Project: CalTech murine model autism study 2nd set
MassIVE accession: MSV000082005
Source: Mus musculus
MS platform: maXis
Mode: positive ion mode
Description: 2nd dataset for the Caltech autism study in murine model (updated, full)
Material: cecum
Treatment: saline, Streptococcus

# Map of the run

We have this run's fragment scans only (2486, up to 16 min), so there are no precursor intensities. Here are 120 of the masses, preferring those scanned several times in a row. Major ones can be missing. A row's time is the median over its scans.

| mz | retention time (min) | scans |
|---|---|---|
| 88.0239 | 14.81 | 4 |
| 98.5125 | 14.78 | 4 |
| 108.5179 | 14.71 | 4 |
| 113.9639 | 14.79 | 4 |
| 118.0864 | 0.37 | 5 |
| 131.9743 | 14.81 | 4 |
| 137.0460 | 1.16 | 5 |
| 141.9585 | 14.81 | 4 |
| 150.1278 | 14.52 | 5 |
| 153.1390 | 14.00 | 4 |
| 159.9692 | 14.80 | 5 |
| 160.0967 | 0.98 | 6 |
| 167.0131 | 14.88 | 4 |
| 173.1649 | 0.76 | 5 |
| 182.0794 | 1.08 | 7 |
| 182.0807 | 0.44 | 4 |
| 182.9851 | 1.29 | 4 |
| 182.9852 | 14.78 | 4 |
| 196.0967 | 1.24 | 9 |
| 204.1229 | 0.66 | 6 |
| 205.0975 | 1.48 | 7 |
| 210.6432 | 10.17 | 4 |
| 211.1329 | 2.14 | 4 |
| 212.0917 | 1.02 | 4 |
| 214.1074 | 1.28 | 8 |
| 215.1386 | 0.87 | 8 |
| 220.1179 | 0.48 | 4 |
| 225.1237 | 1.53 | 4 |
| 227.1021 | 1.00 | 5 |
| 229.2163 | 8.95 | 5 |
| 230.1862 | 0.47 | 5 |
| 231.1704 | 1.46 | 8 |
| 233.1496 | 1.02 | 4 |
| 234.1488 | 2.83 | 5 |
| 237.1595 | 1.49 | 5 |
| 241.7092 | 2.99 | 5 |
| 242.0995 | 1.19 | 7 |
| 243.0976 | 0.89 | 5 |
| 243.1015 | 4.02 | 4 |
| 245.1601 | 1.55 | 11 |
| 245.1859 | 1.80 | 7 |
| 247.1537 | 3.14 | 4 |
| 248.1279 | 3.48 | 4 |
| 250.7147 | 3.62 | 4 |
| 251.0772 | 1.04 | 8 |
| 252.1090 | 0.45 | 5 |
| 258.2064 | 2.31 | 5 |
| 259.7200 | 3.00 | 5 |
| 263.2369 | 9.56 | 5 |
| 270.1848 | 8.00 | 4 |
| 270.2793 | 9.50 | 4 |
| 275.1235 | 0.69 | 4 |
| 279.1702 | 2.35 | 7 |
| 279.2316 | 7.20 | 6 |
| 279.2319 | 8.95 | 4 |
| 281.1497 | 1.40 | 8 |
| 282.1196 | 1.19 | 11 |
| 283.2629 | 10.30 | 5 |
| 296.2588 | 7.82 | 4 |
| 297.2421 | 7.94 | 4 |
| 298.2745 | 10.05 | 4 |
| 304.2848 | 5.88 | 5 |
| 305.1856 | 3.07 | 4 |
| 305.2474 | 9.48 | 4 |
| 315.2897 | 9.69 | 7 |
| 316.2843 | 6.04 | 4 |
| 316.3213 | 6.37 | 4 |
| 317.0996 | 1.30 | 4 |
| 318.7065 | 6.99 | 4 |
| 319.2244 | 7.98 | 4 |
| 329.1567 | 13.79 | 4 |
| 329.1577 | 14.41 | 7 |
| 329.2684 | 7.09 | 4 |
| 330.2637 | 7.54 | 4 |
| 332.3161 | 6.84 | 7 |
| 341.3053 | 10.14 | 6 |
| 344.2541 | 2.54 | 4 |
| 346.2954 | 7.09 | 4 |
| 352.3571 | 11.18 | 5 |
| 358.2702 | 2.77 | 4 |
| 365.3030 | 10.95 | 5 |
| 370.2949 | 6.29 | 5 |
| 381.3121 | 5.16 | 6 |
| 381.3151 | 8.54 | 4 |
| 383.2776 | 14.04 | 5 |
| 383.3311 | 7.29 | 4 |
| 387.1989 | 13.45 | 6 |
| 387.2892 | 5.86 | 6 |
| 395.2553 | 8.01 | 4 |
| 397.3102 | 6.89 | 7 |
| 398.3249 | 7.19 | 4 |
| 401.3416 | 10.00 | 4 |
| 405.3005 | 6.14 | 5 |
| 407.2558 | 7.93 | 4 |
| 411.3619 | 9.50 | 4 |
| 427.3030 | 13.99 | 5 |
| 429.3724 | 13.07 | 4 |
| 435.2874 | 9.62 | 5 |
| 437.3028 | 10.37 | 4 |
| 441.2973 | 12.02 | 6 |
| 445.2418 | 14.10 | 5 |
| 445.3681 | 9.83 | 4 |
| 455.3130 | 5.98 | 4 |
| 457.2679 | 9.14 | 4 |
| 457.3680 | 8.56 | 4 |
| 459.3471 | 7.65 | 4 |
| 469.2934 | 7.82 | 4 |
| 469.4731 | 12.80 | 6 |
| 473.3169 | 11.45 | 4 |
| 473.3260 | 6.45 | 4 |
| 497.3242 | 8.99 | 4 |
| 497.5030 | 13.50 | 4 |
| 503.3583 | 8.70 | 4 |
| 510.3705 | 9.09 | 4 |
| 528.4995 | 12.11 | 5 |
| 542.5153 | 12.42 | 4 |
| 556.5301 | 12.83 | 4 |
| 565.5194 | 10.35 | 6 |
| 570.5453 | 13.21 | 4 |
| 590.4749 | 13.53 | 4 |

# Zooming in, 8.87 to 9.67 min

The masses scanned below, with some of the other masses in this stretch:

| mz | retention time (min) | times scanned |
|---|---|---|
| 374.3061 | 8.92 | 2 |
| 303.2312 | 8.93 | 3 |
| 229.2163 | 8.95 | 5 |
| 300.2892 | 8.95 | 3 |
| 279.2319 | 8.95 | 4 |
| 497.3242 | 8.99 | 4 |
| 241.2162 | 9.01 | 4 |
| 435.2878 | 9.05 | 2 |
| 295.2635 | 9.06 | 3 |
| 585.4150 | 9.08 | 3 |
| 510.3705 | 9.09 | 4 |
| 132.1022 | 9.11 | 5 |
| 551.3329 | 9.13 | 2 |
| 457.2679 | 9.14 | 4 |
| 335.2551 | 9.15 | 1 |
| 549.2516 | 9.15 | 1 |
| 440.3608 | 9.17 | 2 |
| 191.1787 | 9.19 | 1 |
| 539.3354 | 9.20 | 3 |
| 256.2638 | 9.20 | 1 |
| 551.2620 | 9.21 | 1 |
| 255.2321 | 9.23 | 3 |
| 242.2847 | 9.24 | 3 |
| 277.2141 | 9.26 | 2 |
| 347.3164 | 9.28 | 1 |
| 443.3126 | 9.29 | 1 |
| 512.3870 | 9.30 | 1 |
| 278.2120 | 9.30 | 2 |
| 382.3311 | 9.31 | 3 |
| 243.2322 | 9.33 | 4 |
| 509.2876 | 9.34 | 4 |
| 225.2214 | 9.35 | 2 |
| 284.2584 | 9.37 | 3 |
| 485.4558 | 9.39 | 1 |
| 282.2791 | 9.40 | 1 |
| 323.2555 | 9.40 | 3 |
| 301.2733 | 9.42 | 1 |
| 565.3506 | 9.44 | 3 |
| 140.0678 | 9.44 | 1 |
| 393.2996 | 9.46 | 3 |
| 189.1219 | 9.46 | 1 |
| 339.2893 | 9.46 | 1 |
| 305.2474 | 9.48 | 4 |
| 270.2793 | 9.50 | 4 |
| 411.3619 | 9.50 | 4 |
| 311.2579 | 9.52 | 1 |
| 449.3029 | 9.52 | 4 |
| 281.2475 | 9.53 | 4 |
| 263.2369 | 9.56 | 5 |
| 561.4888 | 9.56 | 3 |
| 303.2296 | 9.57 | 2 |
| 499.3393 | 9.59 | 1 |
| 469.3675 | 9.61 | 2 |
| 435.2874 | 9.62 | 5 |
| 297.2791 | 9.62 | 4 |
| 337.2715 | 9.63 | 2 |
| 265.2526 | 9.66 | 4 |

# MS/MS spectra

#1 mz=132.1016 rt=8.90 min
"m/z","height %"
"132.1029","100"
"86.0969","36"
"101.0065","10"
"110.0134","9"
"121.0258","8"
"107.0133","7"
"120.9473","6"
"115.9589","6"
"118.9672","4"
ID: Likely formula C6H13NO2 ([M+H]+, ion C6H14NO2+).

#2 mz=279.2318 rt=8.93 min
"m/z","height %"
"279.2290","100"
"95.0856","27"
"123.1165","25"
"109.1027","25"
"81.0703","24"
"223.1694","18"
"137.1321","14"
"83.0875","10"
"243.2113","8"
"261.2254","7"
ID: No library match. No confident formula. Mass differences fit 2 H2O to 243.2113, C4H8 to 223.1694. Fragments with one fitting formula: 95.0856 C7H11+, 81.0703 C6H9+.

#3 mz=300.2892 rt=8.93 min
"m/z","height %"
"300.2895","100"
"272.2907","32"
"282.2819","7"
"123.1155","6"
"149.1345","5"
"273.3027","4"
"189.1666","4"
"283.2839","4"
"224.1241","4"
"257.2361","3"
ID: Best ion formula, uncertain: C18H38NO2+.

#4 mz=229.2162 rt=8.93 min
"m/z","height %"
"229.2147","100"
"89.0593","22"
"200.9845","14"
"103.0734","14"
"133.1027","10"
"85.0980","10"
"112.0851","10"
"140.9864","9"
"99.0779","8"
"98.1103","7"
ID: Likely formula C14H28O2 ([M+H]+, ion C14H29O2+).

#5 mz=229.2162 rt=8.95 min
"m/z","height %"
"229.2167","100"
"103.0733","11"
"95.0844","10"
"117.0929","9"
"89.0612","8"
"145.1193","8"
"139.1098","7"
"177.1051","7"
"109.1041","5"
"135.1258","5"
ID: Likely formula C14H28O2 ([M+H]+, ion C14H29O2+).

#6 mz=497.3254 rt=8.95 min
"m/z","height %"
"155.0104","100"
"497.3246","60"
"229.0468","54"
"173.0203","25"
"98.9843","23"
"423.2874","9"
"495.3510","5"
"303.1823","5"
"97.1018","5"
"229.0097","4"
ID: Fragments: 229.0468 C6H14O7P+, 173.0203 C3H10O6P+, 155.0104 C3H8O5P+. Likely the lipid LPG O-18:1 (C24H49O8P, [M+H]+).

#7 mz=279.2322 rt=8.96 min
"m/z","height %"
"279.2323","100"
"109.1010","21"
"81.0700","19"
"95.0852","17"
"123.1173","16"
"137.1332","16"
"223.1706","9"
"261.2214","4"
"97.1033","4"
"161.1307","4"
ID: Ion formula C18H31O2+; adduct and structure open.

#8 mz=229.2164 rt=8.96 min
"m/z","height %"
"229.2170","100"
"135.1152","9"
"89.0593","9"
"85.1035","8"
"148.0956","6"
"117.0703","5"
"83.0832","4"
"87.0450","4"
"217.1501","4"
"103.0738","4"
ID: Ion formula C14H29O2+; adduct and structure open.

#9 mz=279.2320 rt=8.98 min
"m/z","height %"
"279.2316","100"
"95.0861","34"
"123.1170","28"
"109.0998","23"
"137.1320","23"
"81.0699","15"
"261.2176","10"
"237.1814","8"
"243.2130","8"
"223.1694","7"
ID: Ion formula C18H31O2+; adduct and structure open. May be an in-source fragment.

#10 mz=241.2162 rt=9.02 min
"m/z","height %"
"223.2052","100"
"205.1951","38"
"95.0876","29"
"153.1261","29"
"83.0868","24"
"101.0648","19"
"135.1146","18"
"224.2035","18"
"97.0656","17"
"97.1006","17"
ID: Ion formula C15H29O2+; adduct and structure open.

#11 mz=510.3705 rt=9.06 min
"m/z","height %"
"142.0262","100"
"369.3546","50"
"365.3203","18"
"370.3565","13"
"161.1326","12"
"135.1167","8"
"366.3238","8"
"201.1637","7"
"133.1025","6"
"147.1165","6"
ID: Fragments: 369.3546 C27H45+, 161.1326 C12H17+, 142.0262 C2H9NO4P+. C29H52NO4P, [M+H]+: CC(C)CCCC(C)C1CCC2C3CC=C4CC(OP(=O)(O)OCCN)CCC4(C)C3CCC12C or an isomer (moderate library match).

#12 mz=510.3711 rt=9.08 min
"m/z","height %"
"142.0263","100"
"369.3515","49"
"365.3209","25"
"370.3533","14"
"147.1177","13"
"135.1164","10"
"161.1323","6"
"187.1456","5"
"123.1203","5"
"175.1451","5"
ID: [M+H]+ of C29H52NO4P; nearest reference C1=C2CC(OP(=O)(O)OCCN)CCC2(C)C2CCC3(C)C(C(C)CCCC(C)C)CCC3C2C1, or a close isomer.

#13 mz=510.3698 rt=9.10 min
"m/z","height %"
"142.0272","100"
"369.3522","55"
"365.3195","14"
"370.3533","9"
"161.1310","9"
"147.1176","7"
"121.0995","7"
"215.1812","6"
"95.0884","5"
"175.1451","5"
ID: Neutral losses: C2H8NO4P (phosphoethanolamine) to 369.3522. C29H52NO4P, [M+H]+: CC(C)CCCC(C)C1CCC2C3CC=C4CC(OP(=O)(O)OCCN)CCC4(C)C3CCC12C or an isomer (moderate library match).

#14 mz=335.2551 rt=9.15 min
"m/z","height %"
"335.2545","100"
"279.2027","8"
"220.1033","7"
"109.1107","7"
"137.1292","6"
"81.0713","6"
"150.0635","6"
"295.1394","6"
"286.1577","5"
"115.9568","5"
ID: Best ion formula, uncertain: C19H36NaO3+. Another ion of the same compound would help confirm this.

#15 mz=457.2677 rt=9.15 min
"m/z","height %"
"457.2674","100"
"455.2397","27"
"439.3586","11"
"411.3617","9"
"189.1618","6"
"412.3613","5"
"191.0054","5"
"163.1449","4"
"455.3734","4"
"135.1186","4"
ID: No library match. No confident formula.

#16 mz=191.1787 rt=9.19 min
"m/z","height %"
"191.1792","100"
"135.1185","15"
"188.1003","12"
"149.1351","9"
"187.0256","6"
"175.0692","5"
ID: Best ion formula, uncertain: C14H23+. May be an in-source fragment.

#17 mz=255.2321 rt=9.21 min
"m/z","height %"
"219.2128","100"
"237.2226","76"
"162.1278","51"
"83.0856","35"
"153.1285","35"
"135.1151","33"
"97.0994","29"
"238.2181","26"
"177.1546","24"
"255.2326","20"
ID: Ion formula C16H31O2+; adduct and structure open.

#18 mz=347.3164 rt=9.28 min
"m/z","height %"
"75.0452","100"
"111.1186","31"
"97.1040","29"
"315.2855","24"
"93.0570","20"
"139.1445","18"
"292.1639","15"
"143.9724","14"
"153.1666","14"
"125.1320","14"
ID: Best ion formula, uncertain: C20H43O4+. This scan alone may not settle the call. Some main peaks are unassigned, so the spectrum may be mixed.

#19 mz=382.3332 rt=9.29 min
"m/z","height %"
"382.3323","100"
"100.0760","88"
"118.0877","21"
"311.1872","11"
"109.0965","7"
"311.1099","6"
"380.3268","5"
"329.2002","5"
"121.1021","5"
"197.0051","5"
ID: Likely formula C23H43NO3 ([M+H]+, ion C23H44NO3+).

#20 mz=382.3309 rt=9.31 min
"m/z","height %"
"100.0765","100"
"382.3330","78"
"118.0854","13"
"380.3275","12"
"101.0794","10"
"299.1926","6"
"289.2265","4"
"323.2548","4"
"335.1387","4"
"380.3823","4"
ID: Likely formula C23H43NO3 ([M+H]+, ion C23H44NO3+).

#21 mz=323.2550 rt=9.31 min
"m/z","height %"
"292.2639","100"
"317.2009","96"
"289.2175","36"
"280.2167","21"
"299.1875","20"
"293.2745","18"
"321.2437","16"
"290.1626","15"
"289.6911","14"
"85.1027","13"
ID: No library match. No confident formula.

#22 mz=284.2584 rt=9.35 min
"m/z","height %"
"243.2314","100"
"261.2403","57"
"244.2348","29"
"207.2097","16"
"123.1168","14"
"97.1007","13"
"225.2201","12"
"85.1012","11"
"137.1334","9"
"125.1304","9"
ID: Assigned ions: 243.2314 C15H31O2+, 207.2097 C15H27+, 123.1168 C9H15+, 97.1007 C7H13+. Ion formula C17H34NO2+; adduct and structure open.

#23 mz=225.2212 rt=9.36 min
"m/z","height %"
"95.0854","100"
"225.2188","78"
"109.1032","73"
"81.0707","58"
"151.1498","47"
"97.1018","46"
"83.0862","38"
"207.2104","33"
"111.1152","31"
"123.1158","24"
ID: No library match. No confident formula. Mass differences fit H2O to 207.2104. Fragments with one fitting formula: 97.1018 C7H13+, 95.0854 C7H11+, 83.0862 C6H11+, 81.0707 C6H9+.

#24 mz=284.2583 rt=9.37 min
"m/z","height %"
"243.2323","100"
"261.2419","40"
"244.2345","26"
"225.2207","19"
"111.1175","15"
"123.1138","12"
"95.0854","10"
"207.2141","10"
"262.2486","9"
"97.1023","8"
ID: Fragments: 243.2323 C15H31O2+, 225.2207 C15H29O+. Ion formula C17H34NO2+; adduct and structure open.

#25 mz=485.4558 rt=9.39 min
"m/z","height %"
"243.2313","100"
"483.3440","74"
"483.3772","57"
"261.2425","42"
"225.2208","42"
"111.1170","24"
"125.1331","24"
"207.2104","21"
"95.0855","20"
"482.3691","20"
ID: Best ion formula, uncertain: C30H61O4+.

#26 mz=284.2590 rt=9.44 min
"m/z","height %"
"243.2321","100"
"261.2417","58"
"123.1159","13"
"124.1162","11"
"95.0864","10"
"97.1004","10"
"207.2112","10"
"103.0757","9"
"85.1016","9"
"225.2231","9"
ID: Ion formula C17H34NO2+; adduct and structure open.

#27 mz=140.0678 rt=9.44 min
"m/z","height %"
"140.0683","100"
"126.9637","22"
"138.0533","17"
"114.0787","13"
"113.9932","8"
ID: Best ion formula, uncertain: C5H11NNaO2+. Another ion of the same compound would help confirm this.

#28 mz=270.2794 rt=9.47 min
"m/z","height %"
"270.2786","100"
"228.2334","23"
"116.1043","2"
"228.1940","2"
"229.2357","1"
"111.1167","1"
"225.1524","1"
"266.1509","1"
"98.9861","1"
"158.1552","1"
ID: Fragments: 228.2334 C14H30NO+, 158.1552 C9H20NO+, 111.1167 C8H15+. Likely formula C17H35NO ([M+H]+, ion C17H36NO+).
Possible structures for C17H35NO [M+H]+ (probability):
  N-dodecylpentanamide, CCCCCCCCCCCCNC(=O)CCCC: 10%
  N-propyltetradecanamide, CCCCCCCCCCCCCC(=O)NCCC: 3%
  not listed: 87%

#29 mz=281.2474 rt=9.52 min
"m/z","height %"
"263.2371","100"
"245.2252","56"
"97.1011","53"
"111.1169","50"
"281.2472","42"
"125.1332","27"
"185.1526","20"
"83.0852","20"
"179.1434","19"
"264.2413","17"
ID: Ion formula C18H33O2+; adduct and structure open. Likely class: Fatty Acyls.

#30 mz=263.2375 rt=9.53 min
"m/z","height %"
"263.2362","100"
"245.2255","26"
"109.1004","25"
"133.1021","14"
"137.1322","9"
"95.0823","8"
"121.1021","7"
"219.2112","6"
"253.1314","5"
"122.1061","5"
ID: Ion formula C18H31O+; adduct and structure open.

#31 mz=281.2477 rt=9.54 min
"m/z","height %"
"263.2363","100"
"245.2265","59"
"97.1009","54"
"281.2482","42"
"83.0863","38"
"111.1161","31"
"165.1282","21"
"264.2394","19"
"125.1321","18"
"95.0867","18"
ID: Ion formula C18H33O2+; adduct and structure open.

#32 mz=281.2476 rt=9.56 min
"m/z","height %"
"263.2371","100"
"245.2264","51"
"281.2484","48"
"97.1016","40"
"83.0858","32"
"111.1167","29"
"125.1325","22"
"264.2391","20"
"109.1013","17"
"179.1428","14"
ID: Assigned ions: 263.2371 C18H31O+, 245.2264 C18H29+, 125.1325 C9H17+, 111.1167 C8H15+, 97.1016 C7H13+, 83.0858 C6H11+. Ion formula C18H33O2+; adduct and structure open.

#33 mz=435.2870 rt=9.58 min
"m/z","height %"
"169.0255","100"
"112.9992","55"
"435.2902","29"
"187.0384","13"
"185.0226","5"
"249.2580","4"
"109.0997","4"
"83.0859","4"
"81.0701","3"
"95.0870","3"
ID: Fragments: 249.2580 C18H33+, 169.0255 C4H10O5P+, 112.9992 CH6O4P+, 83.0859 C6H11+. Likely formula C22H43O6P ([M+H]+, ion C22H44O6P+).
Possible structures for C22H43O6P [M+H]+ (probability):
  CCCCCCCCC=CCCCCCCC=COCC(O)COP(=O)(O)OC (in silico): 15%
  not listed: 85%

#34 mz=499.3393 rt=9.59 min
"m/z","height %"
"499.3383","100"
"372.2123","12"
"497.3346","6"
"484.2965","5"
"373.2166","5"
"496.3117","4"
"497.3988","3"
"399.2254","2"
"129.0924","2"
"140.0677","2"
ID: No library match. No confident formula. Fragments with one fitting formula: 129.0924 C7H13O2+.

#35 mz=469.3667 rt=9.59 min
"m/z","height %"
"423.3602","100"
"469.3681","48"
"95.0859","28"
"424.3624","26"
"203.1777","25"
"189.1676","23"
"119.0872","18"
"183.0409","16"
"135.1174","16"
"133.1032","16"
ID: Ion formula C31H49O3+; adduct and structure open.

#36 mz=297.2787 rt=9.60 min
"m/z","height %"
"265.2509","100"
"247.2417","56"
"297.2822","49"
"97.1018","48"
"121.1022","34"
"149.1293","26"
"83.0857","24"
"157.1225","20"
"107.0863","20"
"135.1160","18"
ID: Ion formula C19H37O2+; adduct and structure open.

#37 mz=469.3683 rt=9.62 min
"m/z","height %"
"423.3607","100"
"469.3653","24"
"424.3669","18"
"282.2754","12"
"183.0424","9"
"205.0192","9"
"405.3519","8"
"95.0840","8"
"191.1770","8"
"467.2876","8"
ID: Ion formula C31H49O3+; adduct and structure open.

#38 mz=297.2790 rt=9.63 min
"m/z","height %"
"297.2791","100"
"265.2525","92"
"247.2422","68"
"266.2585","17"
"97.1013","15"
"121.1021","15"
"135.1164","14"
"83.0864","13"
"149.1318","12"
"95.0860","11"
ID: Assigned product ions: 265.2525 C18H33O+, 247.2422 C18H31+. Ion formula C19H37O2+; adduct and structure open.

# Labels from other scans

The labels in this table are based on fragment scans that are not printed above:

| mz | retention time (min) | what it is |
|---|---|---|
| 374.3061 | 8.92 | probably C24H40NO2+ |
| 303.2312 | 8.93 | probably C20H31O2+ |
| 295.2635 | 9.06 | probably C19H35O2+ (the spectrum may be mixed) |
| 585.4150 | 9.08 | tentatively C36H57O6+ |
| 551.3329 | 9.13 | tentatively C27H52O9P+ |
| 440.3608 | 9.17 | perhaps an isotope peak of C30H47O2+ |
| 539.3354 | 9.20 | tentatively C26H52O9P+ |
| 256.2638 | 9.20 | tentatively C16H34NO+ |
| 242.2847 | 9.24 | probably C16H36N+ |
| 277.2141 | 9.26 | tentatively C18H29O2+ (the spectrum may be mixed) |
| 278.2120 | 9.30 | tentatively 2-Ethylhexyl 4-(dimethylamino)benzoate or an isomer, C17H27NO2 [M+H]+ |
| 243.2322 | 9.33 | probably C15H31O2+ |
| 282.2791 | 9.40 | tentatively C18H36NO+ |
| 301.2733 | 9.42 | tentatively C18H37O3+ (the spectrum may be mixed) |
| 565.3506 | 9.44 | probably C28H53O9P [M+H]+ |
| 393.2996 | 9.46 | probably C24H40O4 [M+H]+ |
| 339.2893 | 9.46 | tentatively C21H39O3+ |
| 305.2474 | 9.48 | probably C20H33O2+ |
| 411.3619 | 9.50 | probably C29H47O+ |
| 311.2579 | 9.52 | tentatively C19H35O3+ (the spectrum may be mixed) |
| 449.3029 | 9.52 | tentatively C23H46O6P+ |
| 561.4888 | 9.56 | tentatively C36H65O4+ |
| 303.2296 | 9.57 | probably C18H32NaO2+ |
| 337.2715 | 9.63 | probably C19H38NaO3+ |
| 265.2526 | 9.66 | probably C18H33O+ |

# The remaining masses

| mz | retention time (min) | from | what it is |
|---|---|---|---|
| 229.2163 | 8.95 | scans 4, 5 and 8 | probably C14H28O2 [M+H]+ |
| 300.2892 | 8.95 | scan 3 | tentatively C18H38NO2+ |
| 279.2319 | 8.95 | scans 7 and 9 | C18H31O2+ |
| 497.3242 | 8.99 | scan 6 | likely LPG O-18:1, C24H49O8P [M+H]+ |
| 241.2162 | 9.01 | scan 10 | C15H29O2+ |
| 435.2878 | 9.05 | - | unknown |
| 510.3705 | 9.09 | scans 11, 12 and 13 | tentatively CC(C)CCCC(C)C1CCC2C3CC=C4CC(OP(=O)(O)OCCN)CCC4(C)C3CCC12C or an isomer, C29H52NO4P [M+H]+ |
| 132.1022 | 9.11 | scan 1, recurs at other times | probably C6H13NO2 [M+H]+ (perhaps background, or a peak's tail) |
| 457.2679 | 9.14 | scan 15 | unknown |
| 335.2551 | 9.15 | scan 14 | tentatively C19H36NaO3+ |
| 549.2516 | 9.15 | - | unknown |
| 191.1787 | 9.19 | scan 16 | tentatively C14H23+ |
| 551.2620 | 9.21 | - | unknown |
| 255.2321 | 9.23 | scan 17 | C16H31O2+ |
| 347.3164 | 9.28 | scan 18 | tentatively C20H43O4+ (the spectrum may be mixed) |
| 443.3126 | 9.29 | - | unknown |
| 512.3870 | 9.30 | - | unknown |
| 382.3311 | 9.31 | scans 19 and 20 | probably C23H43NO3 [M+H]+ |
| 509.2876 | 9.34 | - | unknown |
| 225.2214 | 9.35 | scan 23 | unknown |
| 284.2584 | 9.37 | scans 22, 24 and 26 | C17H34NO2+ |
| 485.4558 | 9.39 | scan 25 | tentatively C30H61O4+ |
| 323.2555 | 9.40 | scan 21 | unknown |
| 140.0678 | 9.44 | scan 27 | tentatively C5H11NNaO2+ |
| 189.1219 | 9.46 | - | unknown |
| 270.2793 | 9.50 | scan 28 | probably C17H35NO [M+H]+ |
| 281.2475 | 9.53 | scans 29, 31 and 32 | C18H33O2+ |
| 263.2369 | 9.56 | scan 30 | C18H31O+ |
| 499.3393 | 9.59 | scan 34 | unknown |
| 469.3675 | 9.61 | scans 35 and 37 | C31H49O3+ |
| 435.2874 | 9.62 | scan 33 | probably C22H43O6P [M+H]+ |
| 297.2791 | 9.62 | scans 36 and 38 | C19H37O2+ |